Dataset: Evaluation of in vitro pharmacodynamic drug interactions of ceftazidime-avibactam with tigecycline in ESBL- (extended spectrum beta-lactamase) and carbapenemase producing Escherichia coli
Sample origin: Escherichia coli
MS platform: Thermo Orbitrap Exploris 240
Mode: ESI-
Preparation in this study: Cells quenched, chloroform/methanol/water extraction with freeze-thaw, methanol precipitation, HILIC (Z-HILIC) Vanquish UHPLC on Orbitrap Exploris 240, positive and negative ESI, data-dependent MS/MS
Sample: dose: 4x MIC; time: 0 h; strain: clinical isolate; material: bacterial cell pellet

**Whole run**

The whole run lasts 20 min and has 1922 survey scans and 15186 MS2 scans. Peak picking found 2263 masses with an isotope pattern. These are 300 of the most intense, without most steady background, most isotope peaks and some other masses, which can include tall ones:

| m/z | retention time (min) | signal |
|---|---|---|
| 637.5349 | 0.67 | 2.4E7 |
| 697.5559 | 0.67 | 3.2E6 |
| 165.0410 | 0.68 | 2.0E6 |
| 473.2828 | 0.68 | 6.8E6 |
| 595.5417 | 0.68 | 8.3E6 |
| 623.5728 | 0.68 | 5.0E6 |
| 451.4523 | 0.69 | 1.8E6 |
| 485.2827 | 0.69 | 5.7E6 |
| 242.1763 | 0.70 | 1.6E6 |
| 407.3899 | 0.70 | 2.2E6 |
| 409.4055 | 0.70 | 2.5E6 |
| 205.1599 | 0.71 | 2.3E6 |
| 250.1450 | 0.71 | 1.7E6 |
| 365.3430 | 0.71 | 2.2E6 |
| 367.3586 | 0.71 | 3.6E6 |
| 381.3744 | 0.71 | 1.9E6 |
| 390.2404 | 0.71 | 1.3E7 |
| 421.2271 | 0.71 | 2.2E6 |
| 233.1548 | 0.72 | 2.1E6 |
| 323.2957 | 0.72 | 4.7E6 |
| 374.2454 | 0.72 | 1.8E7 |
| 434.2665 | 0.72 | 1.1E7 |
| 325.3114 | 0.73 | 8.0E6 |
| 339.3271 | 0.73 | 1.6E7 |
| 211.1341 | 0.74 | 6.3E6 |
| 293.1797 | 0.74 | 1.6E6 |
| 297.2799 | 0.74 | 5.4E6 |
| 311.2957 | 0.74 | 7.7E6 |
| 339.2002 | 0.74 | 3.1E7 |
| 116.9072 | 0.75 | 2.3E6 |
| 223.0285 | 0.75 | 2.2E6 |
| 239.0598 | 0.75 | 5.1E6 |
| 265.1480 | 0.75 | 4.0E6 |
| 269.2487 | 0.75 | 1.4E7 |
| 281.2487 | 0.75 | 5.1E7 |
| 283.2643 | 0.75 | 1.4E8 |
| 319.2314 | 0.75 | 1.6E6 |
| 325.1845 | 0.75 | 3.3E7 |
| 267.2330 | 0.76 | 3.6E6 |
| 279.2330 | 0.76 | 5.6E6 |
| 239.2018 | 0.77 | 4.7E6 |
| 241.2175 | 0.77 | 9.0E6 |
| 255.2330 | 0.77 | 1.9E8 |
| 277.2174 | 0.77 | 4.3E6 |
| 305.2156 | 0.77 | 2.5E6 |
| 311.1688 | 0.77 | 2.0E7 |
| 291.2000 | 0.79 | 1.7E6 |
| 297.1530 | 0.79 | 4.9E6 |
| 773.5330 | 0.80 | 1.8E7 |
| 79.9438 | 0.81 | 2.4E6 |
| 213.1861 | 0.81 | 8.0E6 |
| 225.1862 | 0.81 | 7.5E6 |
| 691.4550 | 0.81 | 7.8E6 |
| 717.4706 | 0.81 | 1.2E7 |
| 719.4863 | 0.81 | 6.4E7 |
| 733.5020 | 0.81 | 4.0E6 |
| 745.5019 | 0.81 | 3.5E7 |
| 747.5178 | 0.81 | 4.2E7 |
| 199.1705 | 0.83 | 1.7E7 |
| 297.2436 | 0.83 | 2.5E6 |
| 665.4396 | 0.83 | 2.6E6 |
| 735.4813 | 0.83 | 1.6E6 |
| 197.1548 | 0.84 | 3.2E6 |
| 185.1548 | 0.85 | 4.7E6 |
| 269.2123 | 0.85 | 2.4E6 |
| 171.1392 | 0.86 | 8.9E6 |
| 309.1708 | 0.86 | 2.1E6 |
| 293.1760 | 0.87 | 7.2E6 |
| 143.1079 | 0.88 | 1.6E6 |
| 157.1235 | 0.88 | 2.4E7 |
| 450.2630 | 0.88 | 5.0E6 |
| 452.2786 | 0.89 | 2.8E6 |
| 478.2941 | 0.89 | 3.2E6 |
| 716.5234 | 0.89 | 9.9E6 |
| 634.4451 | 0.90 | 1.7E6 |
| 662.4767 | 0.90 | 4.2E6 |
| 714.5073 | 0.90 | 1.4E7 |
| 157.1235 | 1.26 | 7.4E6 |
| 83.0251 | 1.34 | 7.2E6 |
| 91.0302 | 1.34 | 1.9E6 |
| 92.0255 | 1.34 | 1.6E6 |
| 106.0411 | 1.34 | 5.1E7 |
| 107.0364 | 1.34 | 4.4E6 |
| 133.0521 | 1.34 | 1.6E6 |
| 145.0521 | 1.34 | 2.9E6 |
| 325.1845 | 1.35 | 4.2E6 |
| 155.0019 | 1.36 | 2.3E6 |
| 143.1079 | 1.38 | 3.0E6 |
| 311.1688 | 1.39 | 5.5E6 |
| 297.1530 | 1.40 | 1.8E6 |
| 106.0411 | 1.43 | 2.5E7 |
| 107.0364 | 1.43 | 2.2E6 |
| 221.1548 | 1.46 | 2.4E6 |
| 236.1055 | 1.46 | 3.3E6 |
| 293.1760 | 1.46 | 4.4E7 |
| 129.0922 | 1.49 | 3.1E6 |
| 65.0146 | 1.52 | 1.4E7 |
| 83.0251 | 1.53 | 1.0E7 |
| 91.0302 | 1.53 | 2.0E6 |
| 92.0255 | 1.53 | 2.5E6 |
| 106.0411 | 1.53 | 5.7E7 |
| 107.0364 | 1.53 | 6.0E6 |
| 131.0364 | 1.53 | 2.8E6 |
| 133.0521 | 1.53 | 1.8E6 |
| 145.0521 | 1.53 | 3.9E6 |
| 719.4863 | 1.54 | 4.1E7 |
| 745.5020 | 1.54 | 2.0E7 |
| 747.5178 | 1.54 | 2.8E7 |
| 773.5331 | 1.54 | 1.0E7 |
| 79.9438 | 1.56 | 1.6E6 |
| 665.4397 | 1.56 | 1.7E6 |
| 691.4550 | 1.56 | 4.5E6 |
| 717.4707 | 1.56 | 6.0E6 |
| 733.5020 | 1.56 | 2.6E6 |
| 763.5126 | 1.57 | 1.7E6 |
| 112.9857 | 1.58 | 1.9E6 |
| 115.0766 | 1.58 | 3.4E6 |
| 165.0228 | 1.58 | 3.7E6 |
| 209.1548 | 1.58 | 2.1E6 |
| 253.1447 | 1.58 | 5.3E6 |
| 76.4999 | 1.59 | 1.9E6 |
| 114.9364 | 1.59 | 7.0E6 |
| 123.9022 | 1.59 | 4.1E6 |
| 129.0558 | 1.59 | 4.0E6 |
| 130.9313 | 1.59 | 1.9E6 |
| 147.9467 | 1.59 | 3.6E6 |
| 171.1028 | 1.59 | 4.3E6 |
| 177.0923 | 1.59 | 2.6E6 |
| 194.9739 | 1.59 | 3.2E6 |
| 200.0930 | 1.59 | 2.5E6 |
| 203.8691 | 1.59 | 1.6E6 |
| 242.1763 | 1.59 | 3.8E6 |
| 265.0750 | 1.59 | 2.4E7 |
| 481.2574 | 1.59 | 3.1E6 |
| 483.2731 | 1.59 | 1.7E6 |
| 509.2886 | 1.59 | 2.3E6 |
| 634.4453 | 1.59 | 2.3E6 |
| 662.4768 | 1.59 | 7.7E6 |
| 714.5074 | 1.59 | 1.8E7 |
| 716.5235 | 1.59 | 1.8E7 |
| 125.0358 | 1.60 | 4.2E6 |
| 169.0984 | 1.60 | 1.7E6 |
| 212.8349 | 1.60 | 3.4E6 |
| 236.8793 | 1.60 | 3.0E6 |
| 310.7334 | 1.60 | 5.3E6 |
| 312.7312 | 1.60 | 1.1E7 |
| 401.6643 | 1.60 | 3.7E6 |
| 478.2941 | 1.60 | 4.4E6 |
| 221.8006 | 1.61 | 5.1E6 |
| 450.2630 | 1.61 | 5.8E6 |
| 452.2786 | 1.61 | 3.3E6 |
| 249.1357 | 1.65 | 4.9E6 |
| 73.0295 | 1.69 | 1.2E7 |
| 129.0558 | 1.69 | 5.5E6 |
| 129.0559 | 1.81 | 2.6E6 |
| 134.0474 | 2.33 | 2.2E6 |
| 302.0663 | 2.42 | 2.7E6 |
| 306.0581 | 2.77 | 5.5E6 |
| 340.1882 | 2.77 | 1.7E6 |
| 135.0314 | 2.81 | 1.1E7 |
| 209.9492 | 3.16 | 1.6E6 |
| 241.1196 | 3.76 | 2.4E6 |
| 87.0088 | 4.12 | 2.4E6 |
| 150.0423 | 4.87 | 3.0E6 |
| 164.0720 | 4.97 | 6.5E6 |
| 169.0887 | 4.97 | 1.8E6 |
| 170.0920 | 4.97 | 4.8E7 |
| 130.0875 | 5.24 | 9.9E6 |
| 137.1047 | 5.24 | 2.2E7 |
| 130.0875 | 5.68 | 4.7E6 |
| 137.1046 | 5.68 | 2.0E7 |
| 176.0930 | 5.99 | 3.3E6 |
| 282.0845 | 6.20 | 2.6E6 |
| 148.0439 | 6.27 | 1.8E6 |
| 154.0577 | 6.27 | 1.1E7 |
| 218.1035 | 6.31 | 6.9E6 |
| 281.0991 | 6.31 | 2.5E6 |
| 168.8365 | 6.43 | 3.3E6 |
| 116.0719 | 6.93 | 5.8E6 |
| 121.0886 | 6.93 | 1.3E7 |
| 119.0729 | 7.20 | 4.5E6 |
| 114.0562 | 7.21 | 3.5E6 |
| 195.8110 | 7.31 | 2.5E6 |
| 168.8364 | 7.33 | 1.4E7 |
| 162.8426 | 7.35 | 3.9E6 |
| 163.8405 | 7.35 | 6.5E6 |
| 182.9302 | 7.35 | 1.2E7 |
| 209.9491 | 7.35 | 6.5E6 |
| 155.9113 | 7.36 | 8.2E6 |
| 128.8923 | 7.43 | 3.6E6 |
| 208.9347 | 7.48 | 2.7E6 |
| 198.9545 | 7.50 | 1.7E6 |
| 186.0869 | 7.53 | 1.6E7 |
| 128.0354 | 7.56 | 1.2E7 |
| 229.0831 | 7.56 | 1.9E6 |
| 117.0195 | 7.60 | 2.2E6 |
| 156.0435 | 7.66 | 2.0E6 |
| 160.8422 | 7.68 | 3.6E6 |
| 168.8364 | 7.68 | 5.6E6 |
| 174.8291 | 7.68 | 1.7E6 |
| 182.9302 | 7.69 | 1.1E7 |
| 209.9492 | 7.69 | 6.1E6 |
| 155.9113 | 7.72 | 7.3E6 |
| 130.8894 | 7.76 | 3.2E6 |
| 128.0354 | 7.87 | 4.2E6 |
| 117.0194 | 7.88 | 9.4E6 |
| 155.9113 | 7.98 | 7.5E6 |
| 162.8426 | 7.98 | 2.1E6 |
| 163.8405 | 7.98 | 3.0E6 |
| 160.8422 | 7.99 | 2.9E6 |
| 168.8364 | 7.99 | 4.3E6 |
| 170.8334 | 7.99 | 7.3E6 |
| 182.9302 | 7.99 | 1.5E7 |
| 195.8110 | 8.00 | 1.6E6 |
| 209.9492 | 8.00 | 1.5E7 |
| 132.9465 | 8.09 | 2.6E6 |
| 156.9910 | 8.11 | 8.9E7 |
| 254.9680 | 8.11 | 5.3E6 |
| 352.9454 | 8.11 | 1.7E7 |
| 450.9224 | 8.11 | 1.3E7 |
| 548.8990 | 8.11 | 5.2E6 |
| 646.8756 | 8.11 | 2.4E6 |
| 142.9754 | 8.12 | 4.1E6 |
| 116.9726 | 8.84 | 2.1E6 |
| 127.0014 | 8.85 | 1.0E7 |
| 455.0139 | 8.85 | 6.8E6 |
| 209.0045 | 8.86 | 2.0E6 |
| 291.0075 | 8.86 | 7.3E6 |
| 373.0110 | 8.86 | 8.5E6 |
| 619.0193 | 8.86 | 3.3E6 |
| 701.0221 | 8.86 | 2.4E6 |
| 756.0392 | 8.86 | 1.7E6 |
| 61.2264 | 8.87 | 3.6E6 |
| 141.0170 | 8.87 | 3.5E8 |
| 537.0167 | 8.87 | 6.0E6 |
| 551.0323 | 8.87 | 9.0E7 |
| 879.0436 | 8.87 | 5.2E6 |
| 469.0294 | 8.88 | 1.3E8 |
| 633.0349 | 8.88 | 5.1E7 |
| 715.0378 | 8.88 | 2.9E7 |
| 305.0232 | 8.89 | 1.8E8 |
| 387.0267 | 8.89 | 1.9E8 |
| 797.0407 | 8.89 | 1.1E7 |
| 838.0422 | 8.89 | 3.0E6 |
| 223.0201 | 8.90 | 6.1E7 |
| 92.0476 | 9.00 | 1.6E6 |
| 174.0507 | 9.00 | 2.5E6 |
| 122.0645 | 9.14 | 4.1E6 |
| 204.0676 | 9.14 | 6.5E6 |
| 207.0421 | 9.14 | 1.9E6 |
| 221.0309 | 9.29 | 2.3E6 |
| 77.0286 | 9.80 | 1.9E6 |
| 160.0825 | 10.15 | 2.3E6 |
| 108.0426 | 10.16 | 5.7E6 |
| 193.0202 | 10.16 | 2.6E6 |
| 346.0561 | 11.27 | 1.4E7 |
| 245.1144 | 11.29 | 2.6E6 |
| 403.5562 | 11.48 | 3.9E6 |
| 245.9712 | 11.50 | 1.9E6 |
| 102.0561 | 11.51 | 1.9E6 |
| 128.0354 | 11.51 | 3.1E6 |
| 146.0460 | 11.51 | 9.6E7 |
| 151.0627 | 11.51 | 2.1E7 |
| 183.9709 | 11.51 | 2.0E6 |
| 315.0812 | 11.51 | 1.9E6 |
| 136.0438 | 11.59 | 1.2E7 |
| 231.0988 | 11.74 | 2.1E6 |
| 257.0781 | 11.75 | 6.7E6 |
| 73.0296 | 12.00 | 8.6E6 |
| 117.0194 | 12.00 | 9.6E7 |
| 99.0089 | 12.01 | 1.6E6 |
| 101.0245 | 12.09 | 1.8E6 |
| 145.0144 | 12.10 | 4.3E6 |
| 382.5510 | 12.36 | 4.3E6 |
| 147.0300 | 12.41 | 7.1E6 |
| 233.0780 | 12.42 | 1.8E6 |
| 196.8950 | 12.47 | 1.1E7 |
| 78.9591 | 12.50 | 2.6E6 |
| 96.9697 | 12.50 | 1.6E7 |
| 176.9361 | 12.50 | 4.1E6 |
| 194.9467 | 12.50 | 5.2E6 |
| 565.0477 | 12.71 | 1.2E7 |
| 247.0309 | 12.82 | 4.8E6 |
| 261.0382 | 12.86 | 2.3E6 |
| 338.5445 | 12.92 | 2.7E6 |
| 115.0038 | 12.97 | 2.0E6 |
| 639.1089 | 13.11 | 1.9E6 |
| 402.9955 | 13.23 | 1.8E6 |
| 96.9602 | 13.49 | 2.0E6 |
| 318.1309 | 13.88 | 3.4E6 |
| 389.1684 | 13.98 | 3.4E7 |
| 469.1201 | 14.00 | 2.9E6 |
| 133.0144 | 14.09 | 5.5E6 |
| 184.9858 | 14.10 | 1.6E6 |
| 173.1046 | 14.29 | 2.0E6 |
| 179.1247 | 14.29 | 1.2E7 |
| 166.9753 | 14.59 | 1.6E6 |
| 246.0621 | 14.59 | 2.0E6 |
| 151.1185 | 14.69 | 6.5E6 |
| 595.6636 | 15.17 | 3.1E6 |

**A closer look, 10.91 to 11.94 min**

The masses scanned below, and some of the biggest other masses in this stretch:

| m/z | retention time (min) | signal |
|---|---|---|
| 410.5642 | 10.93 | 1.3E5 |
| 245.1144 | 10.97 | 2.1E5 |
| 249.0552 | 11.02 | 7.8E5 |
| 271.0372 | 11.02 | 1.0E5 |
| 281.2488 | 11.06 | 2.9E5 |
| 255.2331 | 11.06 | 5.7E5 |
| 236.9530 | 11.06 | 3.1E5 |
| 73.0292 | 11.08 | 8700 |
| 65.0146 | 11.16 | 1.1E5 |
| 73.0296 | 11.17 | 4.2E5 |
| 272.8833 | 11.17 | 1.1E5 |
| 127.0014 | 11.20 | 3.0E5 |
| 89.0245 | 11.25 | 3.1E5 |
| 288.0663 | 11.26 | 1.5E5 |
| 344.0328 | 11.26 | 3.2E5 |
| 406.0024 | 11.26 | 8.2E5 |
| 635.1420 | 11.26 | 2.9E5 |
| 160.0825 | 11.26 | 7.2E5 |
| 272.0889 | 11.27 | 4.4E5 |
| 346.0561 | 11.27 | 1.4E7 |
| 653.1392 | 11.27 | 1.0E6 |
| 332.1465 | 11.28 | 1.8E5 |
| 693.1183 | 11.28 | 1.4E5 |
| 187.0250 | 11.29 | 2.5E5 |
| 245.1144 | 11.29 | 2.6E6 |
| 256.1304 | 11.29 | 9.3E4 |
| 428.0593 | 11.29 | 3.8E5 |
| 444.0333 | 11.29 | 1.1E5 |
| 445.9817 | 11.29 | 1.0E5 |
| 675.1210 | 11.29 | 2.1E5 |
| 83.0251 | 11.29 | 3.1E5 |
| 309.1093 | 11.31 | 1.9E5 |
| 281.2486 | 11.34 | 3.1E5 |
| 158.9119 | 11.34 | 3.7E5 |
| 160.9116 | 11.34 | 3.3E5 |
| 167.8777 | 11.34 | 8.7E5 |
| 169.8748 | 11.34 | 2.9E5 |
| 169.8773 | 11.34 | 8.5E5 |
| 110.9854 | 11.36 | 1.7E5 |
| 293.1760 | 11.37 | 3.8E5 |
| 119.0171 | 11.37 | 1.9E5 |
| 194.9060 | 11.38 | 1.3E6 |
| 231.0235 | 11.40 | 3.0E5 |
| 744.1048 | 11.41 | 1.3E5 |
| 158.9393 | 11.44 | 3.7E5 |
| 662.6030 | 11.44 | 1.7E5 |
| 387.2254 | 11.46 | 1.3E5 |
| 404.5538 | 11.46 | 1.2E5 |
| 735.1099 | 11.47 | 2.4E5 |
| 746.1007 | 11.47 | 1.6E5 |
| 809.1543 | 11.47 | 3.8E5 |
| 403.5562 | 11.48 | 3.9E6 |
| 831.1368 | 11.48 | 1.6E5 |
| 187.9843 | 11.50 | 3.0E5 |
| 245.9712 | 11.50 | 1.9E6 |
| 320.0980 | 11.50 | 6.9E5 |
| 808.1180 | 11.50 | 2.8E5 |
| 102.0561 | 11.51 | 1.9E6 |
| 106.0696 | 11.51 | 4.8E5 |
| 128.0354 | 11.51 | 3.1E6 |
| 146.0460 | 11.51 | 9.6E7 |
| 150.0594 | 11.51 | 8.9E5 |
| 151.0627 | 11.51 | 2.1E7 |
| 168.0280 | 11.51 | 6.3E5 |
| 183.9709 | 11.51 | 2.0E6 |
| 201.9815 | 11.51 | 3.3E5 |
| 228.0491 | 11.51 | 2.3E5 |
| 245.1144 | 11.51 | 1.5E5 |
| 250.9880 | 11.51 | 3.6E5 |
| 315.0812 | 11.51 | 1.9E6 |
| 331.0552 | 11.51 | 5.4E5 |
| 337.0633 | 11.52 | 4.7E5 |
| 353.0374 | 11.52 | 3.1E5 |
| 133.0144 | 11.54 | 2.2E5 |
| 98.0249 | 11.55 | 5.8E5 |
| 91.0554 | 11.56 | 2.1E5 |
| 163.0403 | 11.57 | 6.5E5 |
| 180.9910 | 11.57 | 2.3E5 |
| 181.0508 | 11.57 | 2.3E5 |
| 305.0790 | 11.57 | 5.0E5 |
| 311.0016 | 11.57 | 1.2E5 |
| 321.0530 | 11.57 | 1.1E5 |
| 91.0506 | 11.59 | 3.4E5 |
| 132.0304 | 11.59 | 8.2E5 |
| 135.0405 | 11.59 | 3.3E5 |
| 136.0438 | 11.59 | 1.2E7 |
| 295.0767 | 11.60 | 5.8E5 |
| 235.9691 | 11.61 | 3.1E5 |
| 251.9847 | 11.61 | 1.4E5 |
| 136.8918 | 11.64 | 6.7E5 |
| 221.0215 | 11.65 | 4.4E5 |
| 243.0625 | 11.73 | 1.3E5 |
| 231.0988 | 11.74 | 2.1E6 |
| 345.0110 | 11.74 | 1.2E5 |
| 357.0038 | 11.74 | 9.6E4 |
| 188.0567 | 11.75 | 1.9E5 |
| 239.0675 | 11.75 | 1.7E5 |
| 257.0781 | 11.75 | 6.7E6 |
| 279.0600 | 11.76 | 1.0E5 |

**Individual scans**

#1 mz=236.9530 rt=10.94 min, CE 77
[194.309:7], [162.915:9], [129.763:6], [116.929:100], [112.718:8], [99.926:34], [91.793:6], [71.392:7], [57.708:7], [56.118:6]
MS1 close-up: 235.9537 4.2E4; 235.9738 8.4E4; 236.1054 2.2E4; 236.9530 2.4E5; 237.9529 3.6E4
Reads as metal adduct ion.

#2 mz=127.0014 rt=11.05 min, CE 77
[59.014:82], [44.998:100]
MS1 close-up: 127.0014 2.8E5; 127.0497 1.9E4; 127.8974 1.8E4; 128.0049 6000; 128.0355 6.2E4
Likely salt cluster ion: C3H4O4Na-.

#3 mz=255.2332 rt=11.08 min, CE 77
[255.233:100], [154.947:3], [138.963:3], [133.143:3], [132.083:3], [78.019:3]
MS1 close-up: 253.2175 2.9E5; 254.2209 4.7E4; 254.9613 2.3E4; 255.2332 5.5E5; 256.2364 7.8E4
The ion is C16H31O2-.

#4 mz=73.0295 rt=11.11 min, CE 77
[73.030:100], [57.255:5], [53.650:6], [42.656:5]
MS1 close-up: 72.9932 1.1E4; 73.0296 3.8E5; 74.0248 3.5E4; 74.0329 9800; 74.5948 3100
The ion is C3H5O2-. This scan alone may not settle the call.

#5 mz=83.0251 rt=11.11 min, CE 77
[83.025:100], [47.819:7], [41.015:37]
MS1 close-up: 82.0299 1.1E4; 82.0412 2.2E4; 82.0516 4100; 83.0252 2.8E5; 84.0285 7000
Ion C3H3N2O-, likely [M-H]- of C3H4N2O; structure open. This scan alone may not settle the call.
Structure candidates for C3H4N2O [M-H]-, most likely first:
  N-cyanoacetamide, CC(=O)NC#N, p=9%
  Cyanoacetamide, N#CCC(N)=O, p=3%
  not listed, p=88%

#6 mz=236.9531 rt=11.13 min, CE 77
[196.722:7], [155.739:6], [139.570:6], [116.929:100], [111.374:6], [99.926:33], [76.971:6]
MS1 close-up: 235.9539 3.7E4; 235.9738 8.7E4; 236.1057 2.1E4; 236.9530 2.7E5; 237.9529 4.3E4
Reads as inorganic or metal-containing ion. This scan alone may not settle the call.

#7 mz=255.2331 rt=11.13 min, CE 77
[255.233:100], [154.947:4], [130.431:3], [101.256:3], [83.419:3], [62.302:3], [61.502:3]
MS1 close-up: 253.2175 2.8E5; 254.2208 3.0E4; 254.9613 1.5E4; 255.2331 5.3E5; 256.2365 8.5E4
The ion is C16H31O2-. This scan alone may not settle the call.

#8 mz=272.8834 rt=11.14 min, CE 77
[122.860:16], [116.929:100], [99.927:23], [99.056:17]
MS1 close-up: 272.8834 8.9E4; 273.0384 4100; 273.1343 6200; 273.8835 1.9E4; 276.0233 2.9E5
Reads as inorganic or metal-containing ion.

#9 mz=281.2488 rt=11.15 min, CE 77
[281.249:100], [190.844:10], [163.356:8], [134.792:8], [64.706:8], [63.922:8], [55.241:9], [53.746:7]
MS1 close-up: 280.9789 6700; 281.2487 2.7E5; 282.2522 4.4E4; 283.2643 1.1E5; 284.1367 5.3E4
The ion is C18H33O2-. This scan alone may not settle the call.

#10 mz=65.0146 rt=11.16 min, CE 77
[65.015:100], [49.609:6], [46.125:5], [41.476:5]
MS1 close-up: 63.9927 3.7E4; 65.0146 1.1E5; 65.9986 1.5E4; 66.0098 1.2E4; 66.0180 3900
The ion is C3HN2-. This scan alone may not settle the call.

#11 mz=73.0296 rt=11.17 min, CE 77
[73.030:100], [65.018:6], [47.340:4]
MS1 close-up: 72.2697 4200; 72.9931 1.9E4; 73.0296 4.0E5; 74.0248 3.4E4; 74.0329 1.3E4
Ion formula probably C3H5O2-. This scan alone may not settle the call.

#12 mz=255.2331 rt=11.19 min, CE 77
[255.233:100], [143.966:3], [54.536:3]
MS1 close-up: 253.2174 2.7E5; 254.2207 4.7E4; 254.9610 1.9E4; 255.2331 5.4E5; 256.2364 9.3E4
The ion is C16H31O2-. This scan alone may not settle the call.

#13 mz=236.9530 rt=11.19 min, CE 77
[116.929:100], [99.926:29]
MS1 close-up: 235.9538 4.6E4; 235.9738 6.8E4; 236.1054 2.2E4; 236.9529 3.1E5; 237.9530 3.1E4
Reads as inorganic or metal-containing ion. This scan alone may not settle the call.

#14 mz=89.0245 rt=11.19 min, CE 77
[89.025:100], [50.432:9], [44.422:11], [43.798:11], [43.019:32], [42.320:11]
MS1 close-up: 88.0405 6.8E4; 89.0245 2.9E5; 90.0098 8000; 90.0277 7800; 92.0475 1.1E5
The ion is C3H5O3-. This scan alone may not settle the call.

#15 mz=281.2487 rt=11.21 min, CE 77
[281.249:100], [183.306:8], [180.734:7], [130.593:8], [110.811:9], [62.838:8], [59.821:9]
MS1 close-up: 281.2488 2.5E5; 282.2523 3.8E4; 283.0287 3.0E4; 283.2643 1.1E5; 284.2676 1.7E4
The ion is C18H33O2-. This scan alone may not settle the call.

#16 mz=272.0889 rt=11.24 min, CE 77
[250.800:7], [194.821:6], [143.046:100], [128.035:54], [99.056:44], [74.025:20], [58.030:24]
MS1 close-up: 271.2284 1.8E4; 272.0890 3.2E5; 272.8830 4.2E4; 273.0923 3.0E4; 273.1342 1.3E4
The ion is C10H14N3O6-. Class: Carboxylic acids and derivatives.
Fragment ions:
  58.030 C2H4NO-
  74.025 C2H4NO2-
  99.056 C4H7N2O-
  128.035 C5H6NO3-
  143.046 C5H7N2O3-

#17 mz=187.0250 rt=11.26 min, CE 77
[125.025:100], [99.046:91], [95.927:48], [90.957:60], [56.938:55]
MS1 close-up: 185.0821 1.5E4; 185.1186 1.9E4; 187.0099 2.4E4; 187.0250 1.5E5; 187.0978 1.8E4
The ion is C7H7O6-.
Fragment ions:
  99.046 C5H7O2-
  125.025 C6H5O3-

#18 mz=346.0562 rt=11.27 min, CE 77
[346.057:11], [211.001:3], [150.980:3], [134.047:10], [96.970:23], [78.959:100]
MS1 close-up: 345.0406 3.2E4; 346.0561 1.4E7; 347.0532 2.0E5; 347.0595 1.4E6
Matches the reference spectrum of adenosine 5'-monophosphate. Formula C10H14N5O7P, ion [M-H]-, structure Nc1ncnc2c1ncn2C1OC(COP(=O)(O)O)C(O)C1O. The spectrum does not separate it from 3'-AMP (Nc1ncnc2c1ncn2C1OC(CO)C(OP(=O)(O)O)C1O). (Nucleosides, nucleotides, and analogues / Purine nucleotides).
Fragment ions:
  78.959 O3P-
  96.970 H2O4P-
  134.047 C5H4N5-
  150.980 C3H4O5P-
  211.001 C5H8O7P-
  346.057 C10H13N5O7P- (precursor)

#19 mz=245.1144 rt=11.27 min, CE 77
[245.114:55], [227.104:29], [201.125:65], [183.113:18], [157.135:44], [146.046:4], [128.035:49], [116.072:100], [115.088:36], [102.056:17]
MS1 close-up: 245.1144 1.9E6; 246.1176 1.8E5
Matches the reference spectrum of Val-Glu. Formula C10H18N2O5, ion [M-H]-, structure CC(C)C(N)C(=O)NC(CCC(=O)O)C(=O)O. Belongs to Carboxylic acids and derivatives.
Fragment ions:
  102.056 C4H8NO2-
  115.088 C5H11N2O- (*NC(=O)C(N)C(C)C)
  116.072 C5H10NO2-
  128.035 C5H6NO3-
  146.046 C5H8NO4- (*NC(CCC(=O)O)C(=O)O)
  157.135 C8H17N2O-
  183.113 C9H15N2O2-
  201.125 C9H17N2O3-
  227.104 C10H15N2O4-
  245.114 C10H17N2O5- (precursor)

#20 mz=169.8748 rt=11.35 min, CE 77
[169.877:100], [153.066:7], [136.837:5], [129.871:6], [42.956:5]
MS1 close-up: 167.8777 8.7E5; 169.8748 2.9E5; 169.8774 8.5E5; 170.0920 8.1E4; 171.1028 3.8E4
Reads as inorganic or metal-containing ion.

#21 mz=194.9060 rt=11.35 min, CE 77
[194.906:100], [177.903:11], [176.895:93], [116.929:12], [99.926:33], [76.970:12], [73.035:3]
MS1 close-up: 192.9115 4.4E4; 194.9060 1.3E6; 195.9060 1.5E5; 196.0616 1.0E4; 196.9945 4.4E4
Reads as inorganic or metal-containing ion.

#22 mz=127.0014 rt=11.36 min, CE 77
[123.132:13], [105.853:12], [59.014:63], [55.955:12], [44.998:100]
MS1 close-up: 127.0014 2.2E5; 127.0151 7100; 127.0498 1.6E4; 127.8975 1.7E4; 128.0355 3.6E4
Likely salt cluster ion: C3H4O4Na-. This scan alone may not settle the call.

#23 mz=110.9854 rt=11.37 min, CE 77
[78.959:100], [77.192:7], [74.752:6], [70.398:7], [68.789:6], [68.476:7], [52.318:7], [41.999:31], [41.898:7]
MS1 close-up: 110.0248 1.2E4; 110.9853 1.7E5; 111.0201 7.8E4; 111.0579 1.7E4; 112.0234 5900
Ion CH4O4P-, likely [M-H]- of CH5O4P; structure open.
Structure candidates for CH5O4P [M-H]-, most likely first:
  Methyl dihydrogen phosphate, COP(=O)(O)O, p=21%
  (Hydroxymethyl)phosphonic acid, O=P(O)(O)CO, p=8%
  not listed, p=71%
Fragment ions:
  78.959 O3P-

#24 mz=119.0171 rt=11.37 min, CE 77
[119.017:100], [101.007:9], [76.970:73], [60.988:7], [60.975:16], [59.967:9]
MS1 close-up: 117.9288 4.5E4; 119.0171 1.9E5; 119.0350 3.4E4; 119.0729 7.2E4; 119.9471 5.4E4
Ion formula probably C4H7O2S-. Class: Sulfonyls.
Fragment ions:
  60.975 CHOS-
  76.970 CHO2S-
  101.007 C4H5OS-
  119.017 C4H7O2S- (precursor)

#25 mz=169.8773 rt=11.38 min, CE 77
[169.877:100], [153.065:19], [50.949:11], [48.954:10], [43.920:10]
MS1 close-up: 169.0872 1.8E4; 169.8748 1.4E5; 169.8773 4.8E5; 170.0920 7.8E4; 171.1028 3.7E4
Reads as inorganic or metal-containing ion.

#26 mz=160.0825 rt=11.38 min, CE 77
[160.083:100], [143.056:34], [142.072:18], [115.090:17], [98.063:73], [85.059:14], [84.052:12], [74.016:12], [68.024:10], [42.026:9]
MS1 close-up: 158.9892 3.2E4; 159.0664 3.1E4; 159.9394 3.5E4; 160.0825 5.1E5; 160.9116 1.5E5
Neutral losses: NH3 to 143.056, H2O to 142.072. No confident formula. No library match.

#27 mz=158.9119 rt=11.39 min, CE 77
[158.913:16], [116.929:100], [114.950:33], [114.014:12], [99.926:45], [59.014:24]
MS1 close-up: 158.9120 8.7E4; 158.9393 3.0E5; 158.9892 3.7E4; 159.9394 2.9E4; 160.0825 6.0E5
Reads as inorganic or metal-containing ion. The spectrum may be mixed.

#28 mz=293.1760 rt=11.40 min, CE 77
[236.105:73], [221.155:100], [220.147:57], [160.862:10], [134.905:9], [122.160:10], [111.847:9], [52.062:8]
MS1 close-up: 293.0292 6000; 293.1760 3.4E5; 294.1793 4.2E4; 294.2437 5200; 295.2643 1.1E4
Candidate ion formulas, none certain: C17H25O4- 0.88. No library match.

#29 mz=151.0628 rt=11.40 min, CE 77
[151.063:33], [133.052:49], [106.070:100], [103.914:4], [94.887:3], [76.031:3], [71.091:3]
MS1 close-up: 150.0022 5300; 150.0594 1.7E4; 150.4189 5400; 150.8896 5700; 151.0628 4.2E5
Ion formula probably C6H7N4O-. This scan alone may not settle the call. Much of the strong signal is not assigned to this ion.

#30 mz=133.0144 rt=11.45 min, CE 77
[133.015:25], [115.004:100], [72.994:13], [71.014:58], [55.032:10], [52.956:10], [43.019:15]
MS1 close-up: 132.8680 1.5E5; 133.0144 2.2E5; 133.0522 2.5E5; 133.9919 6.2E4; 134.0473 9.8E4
The ion is C4H5O5-.
Fragment ions:
  43.019 C2H3O-
  71.014 C3H3O2-
  72.994 C2HO3-
  115.004 C4H3O4-
  133.015 C4H5O5- (precursor)

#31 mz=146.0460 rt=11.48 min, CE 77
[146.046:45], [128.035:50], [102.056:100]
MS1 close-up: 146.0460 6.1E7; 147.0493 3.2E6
The ion is C5H8NO4-. Class: Carboxylic acids and derivatives. Possibly formed in the source.
Fragment ions:
  102.056 C4H8NO2-
  128.035 C5H6NO3-
  146.046 C5H8NO4- (precursor)

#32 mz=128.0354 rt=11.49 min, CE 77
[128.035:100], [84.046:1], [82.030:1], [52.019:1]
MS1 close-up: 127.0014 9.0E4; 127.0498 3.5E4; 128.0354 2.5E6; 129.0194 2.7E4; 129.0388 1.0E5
Comes out with scan 31, which has this ion among its fragments, so it may be a piece formed before the scan. Without that clue: The ion is C5H6NO3-. Class: Carboxylic acids and derivatives.
Fragment ions:
  52.019 C3H2N-
  82.030 C4H4NO-
  84.046 C4H6NO-
  128.035 C5H6NO3- (precursor)

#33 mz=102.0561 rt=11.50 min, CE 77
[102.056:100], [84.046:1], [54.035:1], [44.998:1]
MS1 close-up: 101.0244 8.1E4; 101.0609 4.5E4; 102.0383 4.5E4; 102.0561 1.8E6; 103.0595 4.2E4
Appears at about the same time as scan 31, which has this ion among its fragments, so it may be a piece broken off in the ion source. From this scan alone: The ion is C4H8NO2-. Possibly formed in the source.
Fragment ions:
  44.998 CHO2-
  54.035 C3H4N-
  84.046 C4H6NO-
  102.056 C4H8NO2- (precursor)

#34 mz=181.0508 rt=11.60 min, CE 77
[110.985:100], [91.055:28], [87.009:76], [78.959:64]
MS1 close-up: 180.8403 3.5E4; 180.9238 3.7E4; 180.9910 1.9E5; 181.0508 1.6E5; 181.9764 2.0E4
Ion formula probably C9H9O4-. Much of the strong signal is not assigned to this ion. The spectrum may be mixed.

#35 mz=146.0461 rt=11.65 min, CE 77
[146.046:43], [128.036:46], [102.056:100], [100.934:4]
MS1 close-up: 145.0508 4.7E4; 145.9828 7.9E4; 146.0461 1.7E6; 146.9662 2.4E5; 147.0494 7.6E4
Best structure, with high confidence: glutamic acid, NC(CCC(=O)O)C(=O)O (C5H9NO4, [M-H]-).
Structure candidates for C5H9NO4 [M-H]-, most likely first:
  glutamic acid, NC(CCC(=O)O)C(=O)O, p=94%
  not listed, p=6%
Fragment ions:
  102.056 C4H8NO2-
  128.036 C5H6NO3-
  146.046 C5H8NO4- (precursor)

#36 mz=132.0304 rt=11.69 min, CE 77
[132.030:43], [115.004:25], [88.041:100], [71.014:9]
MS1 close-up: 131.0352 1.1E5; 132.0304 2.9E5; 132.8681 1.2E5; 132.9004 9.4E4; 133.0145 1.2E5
Best structure, with high confidence: Aspartic acid, NC(CC(=O)O)C(=O)O (C4H7NO4, [M-H]-). Class: Carboxylic acids and derivatives.
Structure candidates for C4H7NO4 [M-H]-, most likely first:
  Aspartic acid, NC(CC(=O)O)C(=O)O, p=97%
  not listed, p=3%
Fragment ions:
  71.014 C3H3O2-
  88.041 C3H6NO2-
  115.004 C4H3O4-
  132.030 C4H6NO4- (precursor)

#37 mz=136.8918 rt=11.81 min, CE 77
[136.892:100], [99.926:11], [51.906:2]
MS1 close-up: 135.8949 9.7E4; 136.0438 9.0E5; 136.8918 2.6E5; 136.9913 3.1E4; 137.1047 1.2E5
Reads as inorganic or metal-containing ion. This scan alone may not settle the call.

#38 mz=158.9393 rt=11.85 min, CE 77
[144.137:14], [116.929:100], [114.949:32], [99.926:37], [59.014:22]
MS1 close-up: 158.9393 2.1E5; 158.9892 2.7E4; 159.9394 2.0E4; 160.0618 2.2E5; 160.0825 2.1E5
Reads as inorganic or metal-containing ion.

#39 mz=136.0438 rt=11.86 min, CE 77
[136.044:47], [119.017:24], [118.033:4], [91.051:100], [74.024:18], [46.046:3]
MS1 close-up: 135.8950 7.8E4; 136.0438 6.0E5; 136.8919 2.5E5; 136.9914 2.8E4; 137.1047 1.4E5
Ion formula probably C4H10NO2S-.

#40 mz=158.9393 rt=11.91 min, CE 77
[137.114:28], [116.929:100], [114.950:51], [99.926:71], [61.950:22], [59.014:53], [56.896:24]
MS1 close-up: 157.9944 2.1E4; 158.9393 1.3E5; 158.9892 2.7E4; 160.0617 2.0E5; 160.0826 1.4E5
Reads as inorganic or metal-containing ion.

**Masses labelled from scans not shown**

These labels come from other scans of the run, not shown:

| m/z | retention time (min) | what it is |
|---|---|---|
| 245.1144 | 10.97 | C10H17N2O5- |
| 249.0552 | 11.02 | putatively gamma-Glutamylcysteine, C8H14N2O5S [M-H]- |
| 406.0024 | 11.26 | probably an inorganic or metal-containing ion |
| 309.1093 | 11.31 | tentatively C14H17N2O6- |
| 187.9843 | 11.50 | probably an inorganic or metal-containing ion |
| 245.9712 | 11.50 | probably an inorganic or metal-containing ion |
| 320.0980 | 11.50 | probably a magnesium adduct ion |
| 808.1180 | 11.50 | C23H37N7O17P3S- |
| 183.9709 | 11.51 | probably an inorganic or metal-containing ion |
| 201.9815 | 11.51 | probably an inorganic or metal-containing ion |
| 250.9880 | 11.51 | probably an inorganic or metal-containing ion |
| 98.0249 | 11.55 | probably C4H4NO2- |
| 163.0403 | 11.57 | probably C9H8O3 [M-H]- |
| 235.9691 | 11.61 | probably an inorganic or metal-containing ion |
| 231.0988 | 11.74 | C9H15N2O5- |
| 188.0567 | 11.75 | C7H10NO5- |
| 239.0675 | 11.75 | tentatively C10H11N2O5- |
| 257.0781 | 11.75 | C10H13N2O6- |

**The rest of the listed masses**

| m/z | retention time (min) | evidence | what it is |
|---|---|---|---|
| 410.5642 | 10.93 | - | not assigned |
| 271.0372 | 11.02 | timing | probably [M+Na-2H]- of the molecule that gives 249.0552 (putatively gamma-Glutamylcysteine) |
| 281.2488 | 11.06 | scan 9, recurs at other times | probably C18H33O2- (perhaps background, or a peak's tail) |
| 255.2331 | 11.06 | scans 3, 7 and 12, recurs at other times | probably C16H31O2- (perhaps background, or a peak's tail) |
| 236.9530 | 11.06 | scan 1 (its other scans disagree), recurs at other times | probably a metal adduct ion (perhaps background, or a peak's tail) |
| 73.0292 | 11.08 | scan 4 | probably C3H5O2- |
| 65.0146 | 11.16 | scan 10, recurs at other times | probably C3HN2- (perhaps background, or a peak's tail) |
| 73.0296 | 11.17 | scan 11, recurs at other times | tentatively C3H5O2- (perhaps background, or a peak's tail) |
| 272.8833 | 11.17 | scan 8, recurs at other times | probably an inorganic or metal-containing ion (perhaps background, or a peak's tail) |
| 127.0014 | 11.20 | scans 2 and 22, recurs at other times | probably a salt cluster ion (perhaps background, or a peak's tail) |
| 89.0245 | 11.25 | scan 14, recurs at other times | probably C3H5O3- (perhaps background, or a peak's tail) |
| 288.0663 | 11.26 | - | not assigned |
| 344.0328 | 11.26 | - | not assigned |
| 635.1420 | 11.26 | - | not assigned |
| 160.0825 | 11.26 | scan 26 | not assigned |
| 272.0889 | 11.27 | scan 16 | C10H14N3O6- |
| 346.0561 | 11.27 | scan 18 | putatively adenosine 5'-monophosphate or an isomer, C10H14N5O7P [M-H]- |
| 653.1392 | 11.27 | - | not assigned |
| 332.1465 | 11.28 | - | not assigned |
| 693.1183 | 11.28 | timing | probably [2M-H]- of the molecule that gives 346.0561 (putatively adenosine 5'-monophosphate or an isomer) |
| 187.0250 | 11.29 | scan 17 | C7H7O6- |
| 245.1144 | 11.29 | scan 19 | putatively Val-Glu, C10H18N2O5 [M-H]- |
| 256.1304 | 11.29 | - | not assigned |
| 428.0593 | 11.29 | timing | probably [M-H+CH3COONa]- of the molecule that gives 346.0561 (putatively adenosine 5'-monophosphate or an isomer) |
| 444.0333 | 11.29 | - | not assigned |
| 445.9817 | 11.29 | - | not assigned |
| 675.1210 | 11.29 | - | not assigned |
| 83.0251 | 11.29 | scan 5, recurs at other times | probably C3H4N2O [M-H]- (perhaps background, or a peak's tail) |
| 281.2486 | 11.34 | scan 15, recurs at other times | probably C18H33O2- (perhaps background, or a peak's tail) |
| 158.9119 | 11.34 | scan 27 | probably an inorganic or metal-containing ion |
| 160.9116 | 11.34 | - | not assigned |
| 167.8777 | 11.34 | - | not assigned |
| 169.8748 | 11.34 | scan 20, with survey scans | probably an isotope peak of 167.8777 |
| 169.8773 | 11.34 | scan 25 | probably an inorganic or metal-containing ion |
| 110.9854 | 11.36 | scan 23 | probably CH5O4P [M-H]- |
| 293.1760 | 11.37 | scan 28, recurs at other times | not assigned (perhaps background, or a peak's tail) |
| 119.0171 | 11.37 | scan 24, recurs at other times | tentatively C4H7O2S- (perhaps background, or a peak's tail) |
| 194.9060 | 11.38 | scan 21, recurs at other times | probably an inorganic or metal-containing ion (perhaps background, or a peak's tail) |
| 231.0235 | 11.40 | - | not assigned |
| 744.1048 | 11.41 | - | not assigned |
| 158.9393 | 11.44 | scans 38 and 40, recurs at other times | probably an inorganic or metal-containing ion (perhaps background, or a peak's tail) |
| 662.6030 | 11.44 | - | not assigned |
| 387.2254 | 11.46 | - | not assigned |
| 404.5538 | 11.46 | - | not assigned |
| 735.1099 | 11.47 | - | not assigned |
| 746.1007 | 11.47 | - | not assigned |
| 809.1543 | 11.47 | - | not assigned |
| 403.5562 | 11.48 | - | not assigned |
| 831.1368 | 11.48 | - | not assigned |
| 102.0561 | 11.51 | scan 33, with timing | C4H8NO2-, probably an in-source fragment of the molecule that gives 146.0460 (glutamic acid) |
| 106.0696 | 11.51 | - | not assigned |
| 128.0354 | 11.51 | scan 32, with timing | C5H6NO3-, probably an in-source fragment of the molecule that gives 146.0460 (glutamic acid) |
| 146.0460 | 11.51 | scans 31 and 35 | glutamic acid, C5H9NO4 [M-H]- |
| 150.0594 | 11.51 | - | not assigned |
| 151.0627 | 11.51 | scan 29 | tentatively C6H7N4O- (the spectrum may be mixed) |
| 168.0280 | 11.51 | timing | probably [M+Na-2H]- of the molecule that gives 146.0460 (glutamic acid) |
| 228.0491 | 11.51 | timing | probably [M-H+CH3COONa]- of the molecule that gives 146.0460 (glutamic acid) |
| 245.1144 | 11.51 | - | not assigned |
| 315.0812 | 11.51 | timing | probably [2M+Na-2H]- of the molecule that gives 146.0460 (glutamic acid) |
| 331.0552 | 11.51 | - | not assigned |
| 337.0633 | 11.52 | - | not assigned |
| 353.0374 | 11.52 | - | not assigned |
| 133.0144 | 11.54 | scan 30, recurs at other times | C4H5O5- (perhaps background, or a peak's tail) |
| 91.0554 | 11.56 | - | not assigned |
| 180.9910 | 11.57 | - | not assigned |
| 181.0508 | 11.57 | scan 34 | tentatively C9H9O4- (the spectrum may be mixed) |
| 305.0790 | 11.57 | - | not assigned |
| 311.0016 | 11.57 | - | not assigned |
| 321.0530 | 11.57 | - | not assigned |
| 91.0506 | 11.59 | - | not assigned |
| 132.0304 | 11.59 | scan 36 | Aspartic acid, C4H7NO4 [M-H]- |
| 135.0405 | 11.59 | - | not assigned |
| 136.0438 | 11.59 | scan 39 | tentatively C4H10NO2S- |
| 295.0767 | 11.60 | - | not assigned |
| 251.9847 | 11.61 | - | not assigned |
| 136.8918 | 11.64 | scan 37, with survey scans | probably an isotope peak of 134.8948 |
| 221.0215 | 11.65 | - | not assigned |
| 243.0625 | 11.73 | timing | probably [M+HCOO]- of the molecule that gives 257.0781 (C8H10N2O4) |
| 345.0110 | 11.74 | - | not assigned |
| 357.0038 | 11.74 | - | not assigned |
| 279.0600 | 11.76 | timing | probably [M-H+CH3COONa]- of the molecule that gives 257.0781 (C8H10N2O4) |

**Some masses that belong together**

- At 11.02 min, 2 masses probably come from one molecule, putatively gamma-Glutamylcysteine (C8H14N2O5S): 249.0552 [M-H]- and 271.0372 [M+Na-2H]-.
- At 11.27 min, 3 masses probably come from one molecule, putatively adenosine 5'-monophosphate or an isomer (C10H14N5O7P): 346.0561 [M-H]-, 428.0593 [M-H+CH3COONa]- and 693.1183 [2M-H]-.
- At 11.51 min, 6 masses probably come from one molecule, glutamic acid (C5H9NO4): 146.0460 [M-H]-, 168.0280 [M+Na-2H]-, 228.0491 [M-H+CH3COONa]-, 315.0812 [2M+Na-2H]-, 102.0561 fragment and 128.0354 fragment.
- At 11.75 min, 3 masses probably come from one molecule, C8H10N2O4: 257.0781 [M+CH3COO]-, 243.0625 [M+HCOO]- and 279.0600 [M-H+CH3COONa]-.